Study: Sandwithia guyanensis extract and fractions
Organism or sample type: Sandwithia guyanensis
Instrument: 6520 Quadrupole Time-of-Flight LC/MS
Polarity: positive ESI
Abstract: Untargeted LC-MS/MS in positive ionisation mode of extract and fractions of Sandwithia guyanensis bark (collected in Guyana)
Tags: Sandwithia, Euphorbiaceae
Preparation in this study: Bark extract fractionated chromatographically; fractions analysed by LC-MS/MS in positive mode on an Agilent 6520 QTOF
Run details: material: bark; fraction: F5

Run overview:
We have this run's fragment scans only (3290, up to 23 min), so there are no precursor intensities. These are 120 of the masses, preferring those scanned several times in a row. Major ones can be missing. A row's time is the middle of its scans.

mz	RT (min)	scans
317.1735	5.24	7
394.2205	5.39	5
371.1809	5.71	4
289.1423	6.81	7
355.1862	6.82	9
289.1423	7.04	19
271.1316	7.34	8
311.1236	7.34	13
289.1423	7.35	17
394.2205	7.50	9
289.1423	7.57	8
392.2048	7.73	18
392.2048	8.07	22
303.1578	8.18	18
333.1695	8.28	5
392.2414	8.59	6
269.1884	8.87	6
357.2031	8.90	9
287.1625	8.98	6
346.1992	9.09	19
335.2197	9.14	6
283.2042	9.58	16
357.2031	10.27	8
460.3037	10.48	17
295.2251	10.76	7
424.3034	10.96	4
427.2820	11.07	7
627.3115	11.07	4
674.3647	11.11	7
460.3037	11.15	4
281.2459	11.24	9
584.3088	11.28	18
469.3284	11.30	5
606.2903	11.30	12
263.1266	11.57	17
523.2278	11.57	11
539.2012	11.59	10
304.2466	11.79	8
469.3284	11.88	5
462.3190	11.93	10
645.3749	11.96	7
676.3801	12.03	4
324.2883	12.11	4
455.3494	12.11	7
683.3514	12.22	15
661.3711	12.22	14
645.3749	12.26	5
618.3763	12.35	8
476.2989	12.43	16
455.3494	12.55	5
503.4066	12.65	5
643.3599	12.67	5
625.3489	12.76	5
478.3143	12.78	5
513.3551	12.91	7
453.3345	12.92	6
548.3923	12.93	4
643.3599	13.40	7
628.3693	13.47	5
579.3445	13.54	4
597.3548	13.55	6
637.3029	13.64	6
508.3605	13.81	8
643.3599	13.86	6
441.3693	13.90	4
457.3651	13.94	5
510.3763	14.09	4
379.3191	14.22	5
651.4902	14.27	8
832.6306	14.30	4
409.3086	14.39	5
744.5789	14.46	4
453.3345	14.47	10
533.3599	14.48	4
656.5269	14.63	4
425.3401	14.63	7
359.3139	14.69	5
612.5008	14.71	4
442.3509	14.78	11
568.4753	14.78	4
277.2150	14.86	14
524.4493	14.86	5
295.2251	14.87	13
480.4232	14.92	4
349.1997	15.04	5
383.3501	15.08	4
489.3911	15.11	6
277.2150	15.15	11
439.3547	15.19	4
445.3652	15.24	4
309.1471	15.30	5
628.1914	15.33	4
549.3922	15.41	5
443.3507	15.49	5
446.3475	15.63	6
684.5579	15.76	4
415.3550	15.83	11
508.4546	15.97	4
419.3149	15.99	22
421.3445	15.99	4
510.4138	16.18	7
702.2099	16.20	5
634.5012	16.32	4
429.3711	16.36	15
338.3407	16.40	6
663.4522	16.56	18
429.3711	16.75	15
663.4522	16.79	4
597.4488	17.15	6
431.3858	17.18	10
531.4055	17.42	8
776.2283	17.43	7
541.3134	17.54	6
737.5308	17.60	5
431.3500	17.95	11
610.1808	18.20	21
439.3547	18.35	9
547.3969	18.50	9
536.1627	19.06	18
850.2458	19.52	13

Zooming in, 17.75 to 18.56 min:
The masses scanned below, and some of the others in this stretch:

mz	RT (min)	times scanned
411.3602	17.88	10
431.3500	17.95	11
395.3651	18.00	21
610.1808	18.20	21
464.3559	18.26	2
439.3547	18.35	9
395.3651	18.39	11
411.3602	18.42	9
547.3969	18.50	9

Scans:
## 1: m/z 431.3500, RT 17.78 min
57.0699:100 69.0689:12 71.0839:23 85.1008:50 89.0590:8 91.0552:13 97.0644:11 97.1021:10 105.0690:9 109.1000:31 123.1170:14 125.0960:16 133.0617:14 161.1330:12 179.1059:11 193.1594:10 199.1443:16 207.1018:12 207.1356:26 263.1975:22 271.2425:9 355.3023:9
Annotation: The ion is C28H47O3+.
Assigned peaks: m/z 271.2425 C20H31+; m/z 207.1018 C12H15O3+; m/z 193.1594 C13H21O+; m/z 179.1059 C11H15O2+; m/z 161.1330 C12H17+; m/z 125.0960 C8H13O+; m/z 123.1170 C9H15+; m/z 105.0690 C8H9+; m/z 97.1021 C7H13+; m/z 97.0644 C6H9O+; m/z 91.0552 C7H7+; m/z 85.1008 C6H13+; m/z 69.0689 C5H9+; m/z 57.0699 C4H9+

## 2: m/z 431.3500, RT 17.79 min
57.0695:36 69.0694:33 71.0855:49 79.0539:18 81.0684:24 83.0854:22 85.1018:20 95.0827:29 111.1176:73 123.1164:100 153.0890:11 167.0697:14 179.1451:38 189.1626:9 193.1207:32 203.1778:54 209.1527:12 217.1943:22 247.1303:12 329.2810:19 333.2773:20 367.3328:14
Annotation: The ion is C28H47O3+.
Assigned peaks: m/z 217.1943 C16H25+; m/z 209.1527 C13H21O2+; m/z 167.0697 C9H11O3+; m/z 123.1164 C9H15+; m/z 111.1176 C8H15+; m/z 85.1018 C6H13+; m/z 83.0854 C6H11+; m/z 79.0539 C6H7+; m/z 71.0855 C5H11+; m/z 69.0694 C5H9+; m/z 57.0695 C4H9+

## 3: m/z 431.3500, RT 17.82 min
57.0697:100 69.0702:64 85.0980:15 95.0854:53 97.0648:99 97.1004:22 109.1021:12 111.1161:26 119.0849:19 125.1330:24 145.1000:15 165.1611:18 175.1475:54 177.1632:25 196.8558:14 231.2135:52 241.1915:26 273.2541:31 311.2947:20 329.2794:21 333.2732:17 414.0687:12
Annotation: The ion is C28H47O3+.
Assigned peaks: m/z 311.2947 C20H39O2+; m/z 177.1632 C13H21+; m/z 175.1475 C13H19+; m/z 125.1330 C9H17+; m/z 119.0849 C9H11+; m/z 111.1161 C8H15+; m/z 109.1021 C8H13+; m/z 97.1004 C7H13+; m/z 97.0648 C6H9O+; m/z 95.0854 C7H11+; m/z 69.0702 C5H9+; m/z 57.0697 C4H9+

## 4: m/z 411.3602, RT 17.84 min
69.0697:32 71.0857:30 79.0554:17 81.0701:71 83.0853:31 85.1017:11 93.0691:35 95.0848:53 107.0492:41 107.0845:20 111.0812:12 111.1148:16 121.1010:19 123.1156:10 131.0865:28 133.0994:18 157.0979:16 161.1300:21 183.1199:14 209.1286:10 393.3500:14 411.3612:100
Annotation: The ion is C29H47O+. Likely class: Steroids and steroid derivatives.
Ranked candidates for C29H46O [M+H]+: C=C1CCC(O)CC1=CC=C1CCCC2(C)C(CCC2C(C)C=CC(C)C(C)C)C1 10%; 4alpha-methyl-5alpha-ergosta-8,14,24(28)-trien-3beta-ol, C=C(CCC(C)C1CC=C2C3=C(CCC21C)C1(C)CCC(O)C(C)C1CC3)C(C)C 4%; none of these 86%
Assigned peaks: m/z 411.3612 C29H47O+ (precursor); m/z 393.3500 C29H45+ (H2O lost); m/z 131.0865 C10H11+; m/z 111.0812 C7H11O+; m/z 107.0492 C7H7O+; m/z 95.0848 C7H11+; m/z 93.0691 C7H9+; m/z 85.1017 C6H13+; m/z 83.0853 C6H11+; m/z 81.0701 C6H9+; m/z 71.0857 C5H11+; m/z 69.0697 C5H9+

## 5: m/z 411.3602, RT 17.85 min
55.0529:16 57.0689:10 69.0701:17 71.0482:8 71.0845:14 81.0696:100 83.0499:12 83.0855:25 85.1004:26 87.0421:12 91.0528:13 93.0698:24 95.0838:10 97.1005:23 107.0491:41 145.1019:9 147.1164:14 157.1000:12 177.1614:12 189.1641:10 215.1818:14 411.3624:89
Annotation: The ion is C29H47O+.
Assigned peaks: m/z 411.3624 C29H47O+ (precursor); m/z 189.1641 C14H21+; m/z 147.1164 C11H15+; m/z 145.1019 C11H13+; m/z 107.0491 C7H7O+; m/z 97.1005 C7H13+; m/z 93.0698 C7H9+; m/z 85.1004 C6H13+; m/z 83.0855 C6H11+; m/z 83.0499 C5H7O+; m/z 81.0696 C6H9+; m/z 71.0482 C4H7O+; m/z 69.0701 C5H9+

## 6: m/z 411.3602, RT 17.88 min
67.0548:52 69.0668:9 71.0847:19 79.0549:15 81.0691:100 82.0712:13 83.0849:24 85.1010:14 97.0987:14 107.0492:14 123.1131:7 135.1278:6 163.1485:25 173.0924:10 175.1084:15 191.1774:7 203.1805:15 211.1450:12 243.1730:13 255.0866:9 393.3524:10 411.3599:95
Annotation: The ion is C29H47O+.
Ranked candidates for C29H46O [M+H]+: CCC(CCC(C)C1CCC2C3CC=C4CC(=O)C=CC4(C)C3CCC12C)C(C)C 4%; CC1=C(C(C)C)C1CC(C)C1CCC2C3CC=C4CC(O)CCC4(C)C3CCC12C 4%; Calysterol, CC(C)C1=C(CC(C)C2CCC3C4CC=C5CC(O)CCC5(C)C4CCC23C)C1C 3%; none of these 89%
Assigned peaks: m/z 411.3599 C29H47O+ (precursor); m/z 393.3524 C29H45+ (H2O lost); m/z 163.1485 C12H19+; m/z 107.0492 C7H7O+; m/z 85.1010 C6H13+; m/z 83.0849 C6H11+; m/z 81.0691 C6H9+; m/z 79.0549 C6H7+; m/z 71.0847 C5H11+; m/z 67.0548 C5H7+

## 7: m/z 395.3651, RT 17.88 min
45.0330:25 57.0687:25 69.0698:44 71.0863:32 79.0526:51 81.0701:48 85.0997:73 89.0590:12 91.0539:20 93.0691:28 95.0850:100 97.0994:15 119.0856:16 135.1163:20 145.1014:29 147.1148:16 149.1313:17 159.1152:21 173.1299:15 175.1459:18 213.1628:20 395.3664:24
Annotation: The ion is C29H47+.
Assigned peaks: m/z 395.3664 C29H47+ (precursor); m/z 145.1014 C11H13+; m/z 135.1163 C10H15+; m/z 119.0856 C9H11+; m/z 95.0850 C7H11+; m/z 93.0691 C7H9+; m/z 91.0539 C7H7+; m/z 81.0701 C6H9+; m/z 71.0863 C5H11+; m/z 69.0698 C5H9+

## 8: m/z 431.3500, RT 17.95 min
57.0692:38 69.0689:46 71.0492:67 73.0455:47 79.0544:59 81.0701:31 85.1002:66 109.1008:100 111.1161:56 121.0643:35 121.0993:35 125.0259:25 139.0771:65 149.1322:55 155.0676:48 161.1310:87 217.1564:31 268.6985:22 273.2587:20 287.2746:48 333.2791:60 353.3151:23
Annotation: The ion is C28H47O3+.
Assigned peaks: m/z 333.2791 C22H37O2+ (C6H10O lost); m/z 287.2746 C21H35+; m/z 273.2587 C20H33+; m/z 149.1322 C11H17+; m/z 121.0643 C8H9O+; m/z 111.1161 C8H15+; m/z 109.1008 C8H13+; m/z 85.1002 C6H13+; m/z 81.0701 C6H9+; m/z 79.0544 C6H7+; m/z 71.0492 C4H7O+; m/z 57.0692 C4H9+

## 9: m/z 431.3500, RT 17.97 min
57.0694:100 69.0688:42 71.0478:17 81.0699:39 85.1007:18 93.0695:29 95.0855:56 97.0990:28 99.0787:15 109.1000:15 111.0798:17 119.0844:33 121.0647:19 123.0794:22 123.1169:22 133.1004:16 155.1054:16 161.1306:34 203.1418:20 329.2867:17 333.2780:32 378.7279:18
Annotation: The ion is C28H47O3+.
Assigned peaks: m/z 333.2780 C22H37O2+ (C6H10O lost); m/z 133.1004 C10H13+; m/z 123.1169 C9H15+; m/z 121.0647 C8H9O+; m/z 111.0798 C7H11O+; m/z 95.0855 C7H11+; m/z 93.0695 C7H9+; m/z 85.1007 C6H13+; m/z 81.0699 C6H9+; m/z 57.0694 C4H9+

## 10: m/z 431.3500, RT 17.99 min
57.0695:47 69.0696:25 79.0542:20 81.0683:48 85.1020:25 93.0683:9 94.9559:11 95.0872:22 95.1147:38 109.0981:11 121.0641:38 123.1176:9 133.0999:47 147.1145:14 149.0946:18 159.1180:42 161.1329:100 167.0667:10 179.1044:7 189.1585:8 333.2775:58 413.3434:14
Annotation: The ion is C28H47O3+.
Assigned peaks: m/z 413.3434 C28H45O2+ (H2O lost); m/z 333.2775 C22H37O2+ (C6H10O lost); m/z 161.1329 C12H17+; m/z 123.1176 C9H15+; m/z 121.0641 C8H9O+; m/z 85.1020 C6H13+; m/z 79.0542 C6H7+; m/z 69.0696 C5H9+; m/z 57.0695 C4H9+

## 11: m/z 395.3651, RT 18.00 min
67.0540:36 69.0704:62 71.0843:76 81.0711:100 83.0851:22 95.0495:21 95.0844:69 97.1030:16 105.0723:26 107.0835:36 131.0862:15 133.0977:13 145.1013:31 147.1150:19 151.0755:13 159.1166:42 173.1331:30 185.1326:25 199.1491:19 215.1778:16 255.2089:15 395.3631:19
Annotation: Tentative composition C29H47+.

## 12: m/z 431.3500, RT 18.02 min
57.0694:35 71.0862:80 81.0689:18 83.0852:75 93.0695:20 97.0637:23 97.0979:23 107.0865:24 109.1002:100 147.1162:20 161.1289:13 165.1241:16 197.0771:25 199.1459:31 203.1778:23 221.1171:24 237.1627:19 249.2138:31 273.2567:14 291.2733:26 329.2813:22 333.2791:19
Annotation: The ion is C28H47O3+.
Assigned peaks: m/z 333.2791 C22H37O2+ (C6H10O lost); m/z 273.2567 C20H33+; m/z 221.1171 C13H17O3+; m/z 147.1162 C11H15+; m/z 109.1002 C8H13+; m/z 107.0865 C8H11+; m/z 93.0695 C7H9+; m/z 83.0852 C6H11+; m/z 81.0689 C6H9+; m/z 71.0862 C5H11+; m/z 57.0694 C4H9+

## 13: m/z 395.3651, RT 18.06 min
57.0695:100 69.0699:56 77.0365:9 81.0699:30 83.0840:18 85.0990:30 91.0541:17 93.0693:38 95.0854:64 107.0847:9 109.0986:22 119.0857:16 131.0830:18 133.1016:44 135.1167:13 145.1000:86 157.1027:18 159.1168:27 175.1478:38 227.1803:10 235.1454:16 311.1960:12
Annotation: The ion is C29H47+.
Assigned peaks: m/z 227.1803 C17H23+; m/z 175.1478 C13H19+; m/z 159.1168 C12H15+; m/z 135.1167 C10H15+; m/z 133.1016 C10H13+; m/z 119.0857 C9H11+; m/z 107.0847 C8H11+; m/z 95.0854 C7H11+; m/z 93.0693 C7H9+; m/z 91.0541 C7H7+; m/z 81.0699 C6H9+; m/z 69.0699 C5H9+; m/z 57.0695 C4H9+

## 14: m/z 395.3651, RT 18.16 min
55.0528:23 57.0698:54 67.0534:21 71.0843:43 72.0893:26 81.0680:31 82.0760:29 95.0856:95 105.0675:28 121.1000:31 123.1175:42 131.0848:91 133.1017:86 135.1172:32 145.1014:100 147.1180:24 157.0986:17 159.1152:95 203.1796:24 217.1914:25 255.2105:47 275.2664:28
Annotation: The ion is C29H47+. Likely class: Steroids and steroid derivatives.
Assigned peaks: m/z 255.2105 C19H27+; m/z 203.1796 C15H23+; m/z 145.1014 C11H13+; m/z 135.1172 C10H15+; m/z 133.1017 C10H13+; m/z 131.0848 C10H11+; m/z 123.1175 C9H15+; m/z 95.0856 C7H11+; m/z 67.0534 C5H7+; m/z 57.0698 C4H9+

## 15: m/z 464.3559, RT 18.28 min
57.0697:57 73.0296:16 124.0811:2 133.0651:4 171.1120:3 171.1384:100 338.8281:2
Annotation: [M+NH4]+ of C24H46O7: Tetraethylene glycol di(2-ethylhexanoate), CCCCC(CC)C(=O)OCCOCCOCCOCCOC(=O)C(CC)CCCC. Likely class: Fatty Acyls.
Ranked candidates for C24H46O7 [M+NH4]+: Tetraethylene glycol di(2-ethylhexanoate), CCCCC(CC)C(=O)OCCOCCOCCOCCOC(=O)C(CC)CCCC 91%; none of these 9%
Assigned peaks: m/z 171.1384 C10H19O2+; m/z 133.0651 C9H9O+; m/z 57.0697 C4H9+

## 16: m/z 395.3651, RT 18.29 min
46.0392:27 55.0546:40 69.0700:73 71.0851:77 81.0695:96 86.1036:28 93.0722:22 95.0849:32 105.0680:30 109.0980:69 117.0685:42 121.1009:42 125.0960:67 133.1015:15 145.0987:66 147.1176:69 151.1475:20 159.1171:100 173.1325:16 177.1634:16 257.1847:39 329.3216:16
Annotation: The ion is C29H47+.
Assigned peaks: m/z 329.3216 C24H41+ (C5H6 lost); m/z 177.1634 C13H21+; m/z 173.1325 C13H17+; m/z 159.1171 C12H15+; m/z 151.1475 C11H19+; m/z 147.1176 C11H15+; m/z 133.1015 C10H13+; m/z 95.0849 C7H11+; m/z 81.0695 C6H9+; m/z 71.0851 C5H11+; m/z 69.0700 C5H9+; m/z 55.0546 C4H7+

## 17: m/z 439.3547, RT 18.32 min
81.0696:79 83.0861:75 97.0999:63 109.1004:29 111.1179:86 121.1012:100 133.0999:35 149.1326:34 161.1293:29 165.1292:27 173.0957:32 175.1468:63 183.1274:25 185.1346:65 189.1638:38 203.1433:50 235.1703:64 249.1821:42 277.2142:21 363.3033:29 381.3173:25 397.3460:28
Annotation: The ion is C30H47O2+.
Assigned peaks: m/z 397.3460 C28H45O+ (C2H2O lost); m/z 363.3033 C27H39+ (C3H8O2 lost); m/z 235.1703 C15H23O2+; m/z 203.1433 C14H19O+; m/z 189.1638 C14H21+; m/z 173.0957 C12H13O+; m/z 149.1326 C11H17+; m/z 111.1179 C8H15+; m/z 109.1004 C8H13+; m/z 83.0861 C6H11+; m/z 81.0696 C6H9+

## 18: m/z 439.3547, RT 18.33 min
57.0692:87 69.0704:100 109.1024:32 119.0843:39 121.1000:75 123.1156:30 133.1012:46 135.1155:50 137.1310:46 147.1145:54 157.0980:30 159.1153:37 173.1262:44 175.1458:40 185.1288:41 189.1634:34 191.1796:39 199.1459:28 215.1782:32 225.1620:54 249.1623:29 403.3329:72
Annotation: The ion is C30H47O2+.

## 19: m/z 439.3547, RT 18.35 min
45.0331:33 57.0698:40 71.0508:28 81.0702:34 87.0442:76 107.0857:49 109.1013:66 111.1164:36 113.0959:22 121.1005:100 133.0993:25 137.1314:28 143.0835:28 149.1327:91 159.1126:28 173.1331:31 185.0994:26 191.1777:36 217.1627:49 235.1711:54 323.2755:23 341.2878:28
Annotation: The ion is C30H47O2+. Likely class: Prenol lipids.
Assigned peaks: m/z 173.1331 C13H17+; m/z 149.1327 C11H17+; m/z 113.0959 C7H13O+; m/z 111.1164 C8H15+; m/z 109.1013 C8H13+; m/z 107.0857 C8H11+; m/z 87.0442 C4H7O2+; m/z 81.0702 C6H9+; m/z 57.0698 C4H9+; m/z 45.0331 C2H5O+

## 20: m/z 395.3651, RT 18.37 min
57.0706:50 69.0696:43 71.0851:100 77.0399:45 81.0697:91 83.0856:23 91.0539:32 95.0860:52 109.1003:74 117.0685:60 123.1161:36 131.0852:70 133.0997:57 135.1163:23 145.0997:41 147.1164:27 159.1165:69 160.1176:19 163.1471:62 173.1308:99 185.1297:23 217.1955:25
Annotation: The ion is C29H47+. Likely class: Steroids and steroid derivatives.
Assigned peaks: m/z 217.1955 C16H25+; m/z 159.1165 C12H15+; m/z 147.1164 C11H15+; m/z 135.1163 C10H15+; m/z 131.0852 C10H11+; m/z 123.1161 C9H15+; m/z 109.1003 C8H13+; m/z 95.0860 C7H11+; m/z 91.0539 C7H7+; m/z 83.0856 C6H11+; m/z 81.0697 C6H9+; m/z 71.0851 C5H11+; m/z 69.0696 C5H9+; m/z 57.0706 C4H9+

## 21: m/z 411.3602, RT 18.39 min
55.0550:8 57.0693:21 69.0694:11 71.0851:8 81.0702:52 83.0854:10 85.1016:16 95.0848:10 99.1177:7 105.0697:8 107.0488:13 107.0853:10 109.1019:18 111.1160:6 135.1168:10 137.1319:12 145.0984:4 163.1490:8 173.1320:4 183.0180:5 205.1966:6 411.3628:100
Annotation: The ion is C29H47O+.
Assigned peaks: m/z 411.3628 C29H47O+ (precursor); m/z 173.1320 C13H17+; m/z 163.1490 C12H19+; m/z 137.1319 C10H17+; m/z 135.1168 C10H15+; m/z 111.1160 C8H15+; m/z 109.1019 C8H13+; m/z 107.0853 C8H11+; m/z 107.0488 C7H7O+; m/z 105.0697 C8H9+; m/z 99.1177 C7H15+; m/z 95.0848 C7H11+; m/z 85.1016 C6H13+; m/z 83.0854 C6H11+; m/z 81.0702 C6H9+; m/z 71.0851 C5H11+; m/z 69.0694 C5H9+; m/z 57.0693 C4H9+; m/z 55.0550 C4H7+

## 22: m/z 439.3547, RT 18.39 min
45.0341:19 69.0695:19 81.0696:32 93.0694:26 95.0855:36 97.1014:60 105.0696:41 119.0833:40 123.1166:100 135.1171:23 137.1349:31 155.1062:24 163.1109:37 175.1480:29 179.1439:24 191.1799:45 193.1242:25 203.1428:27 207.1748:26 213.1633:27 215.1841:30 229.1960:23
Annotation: The ion is C30H47O2+.
Assigned peaks: m/z 229.1960 C17H25+; m/z 213.1633 C16H21+; m/z 207.1748 C14H23O+; m/z 203.1428 C14H19O+; m/z 191.1799 C14H23+; m/z 179.1439 C12H19O+; m/z 175.1480 C13H19+; m/z 163.1109 C11H15O+; m/z 155.1062 C9H15O2+; m/z 135.1171 C10H15+; m/z 123.1166 C9H15+; m/z 105.0696 C8H9+; m/z 97.1014 C7H13+; m/z 95.0855 C7H11+; m/z 93.0694 C7H9+; m/z 81.0696 C6H9+; m/z 69.0695 C5H9+; m/z 45.0341 C2H5O+

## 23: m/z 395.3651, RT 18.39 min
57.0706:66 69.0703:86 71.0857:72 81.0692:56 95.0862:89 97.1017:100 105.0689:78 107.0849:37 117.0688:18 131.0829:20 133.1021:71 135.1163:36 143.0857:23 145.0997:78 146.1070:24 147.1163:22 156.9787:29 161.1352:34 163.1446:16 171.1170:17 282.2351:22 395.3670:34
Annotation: The ion is C29H47+.
Assigned peaks: m/z 395.3670 C29H47+ (precursor); m/z 282.2351 C21H30+•; m/z 171.1170 C13H15+; m/z 147.1163 C11H15+; m/z 143.0857 C11H11+; m/z 135.1163 C10H15+; m/z 133.1021 C10H13+; m/z 107.0849 C8H11+; m/z 97.1017 C7H13+; m/z 95.0862 C7H11+; m/z 81.0692 C6H9+; m/z 71.0857 C5H11+; m/z 69.0703 C5H9+; m/z 57.0706 C4H9+

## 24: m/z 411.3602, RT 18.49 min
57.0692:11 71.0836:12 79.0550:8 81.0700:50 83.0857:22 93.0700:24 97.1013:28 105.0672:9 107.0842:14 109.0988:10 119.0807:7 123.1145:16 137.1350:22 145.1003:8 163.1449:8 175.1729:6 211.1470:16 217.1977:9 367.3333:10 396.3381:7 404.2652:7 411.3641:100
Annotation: Tentative composition C29H47O+.
Ranked candidates for C29H46O [M+H]+: 4alpha-methyl-5alpha-ergosta-8,14,24(28)-trien-3beta-ol, C=C(CCC(C)C1CC=C2C3=C(CCC21C)C1(C)CCC(O)C(C)C1CC3)C(C)C 10%; C#CC(O)CCC(C)=CCCC(C)=CCCC=C(C)CCC=C(C)CCC=C(C)C 4%; none of these 86%
Assigned peaks: m/z 411.3641 C29H47O+ (precursor); m/z 396.3381 C28H44O+•; m/z 145.1003 C11H13+; m/z 97.1013 C7H13+; m/z 93.0700 C7H9+; m/z 83.0857 C6H11+; m/z 81.0700 C6H9+; m/z 79.0550 C6H7+; m/z 57.0692 C4H9+

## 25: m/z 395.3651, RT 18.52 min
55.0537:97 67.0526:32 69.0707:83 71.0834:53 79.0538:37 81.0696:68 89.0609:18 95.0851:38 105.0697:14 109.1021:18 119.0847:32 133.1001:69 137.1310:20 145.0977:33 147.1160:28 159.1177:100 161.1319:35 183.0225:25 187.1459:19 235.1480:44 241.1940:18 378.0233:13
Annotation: Tentative composition C29H47+.
Assigned peaks: m/z 161.1319 C12H17+; m/z 159.1177 C12H15+; m/z 147.1160 C11H15+; m/z 119.0847 C9H11+; m/z 109.1021 C8H13+; m/z 105.0697 C8H9+; m/z 95.0851 C7H11+; m/z 81.0696 C6H9+; m/z 79.0538 C6H7+; m/z 69.0707 C5H9+; m/z 55.0537 C4H7+

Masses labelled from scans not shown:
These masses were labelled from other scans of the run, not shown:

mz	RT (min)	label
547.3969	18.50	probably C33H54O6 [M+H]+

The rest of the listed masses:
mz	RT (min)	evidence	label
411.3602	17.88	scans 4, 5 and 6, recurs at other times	C29H47O+ (perhaps background, or a peak's tail)
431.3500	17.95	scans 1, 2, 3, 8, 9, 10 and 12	C28H47O3+
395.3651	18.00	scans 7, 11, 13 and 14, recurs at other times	C29H47+ (perhaps background, or a peak's tail)
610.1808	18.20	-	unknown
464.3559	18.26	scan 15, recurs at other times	Tetraethylene glycol di(2-ethylhexanoate), C24H46O7 [M+NH4]+, usually a lab contaminant (perhaps background, or a peak's tail)
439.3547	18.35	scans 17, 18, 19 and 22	C30H47O2+
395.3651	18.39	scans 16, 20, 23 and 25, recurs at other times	C29H47+ (perhaps background, or a peak's tail)
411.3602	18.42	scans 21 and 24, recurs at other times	C29H47O+ (perhaps background, or a peak's tail)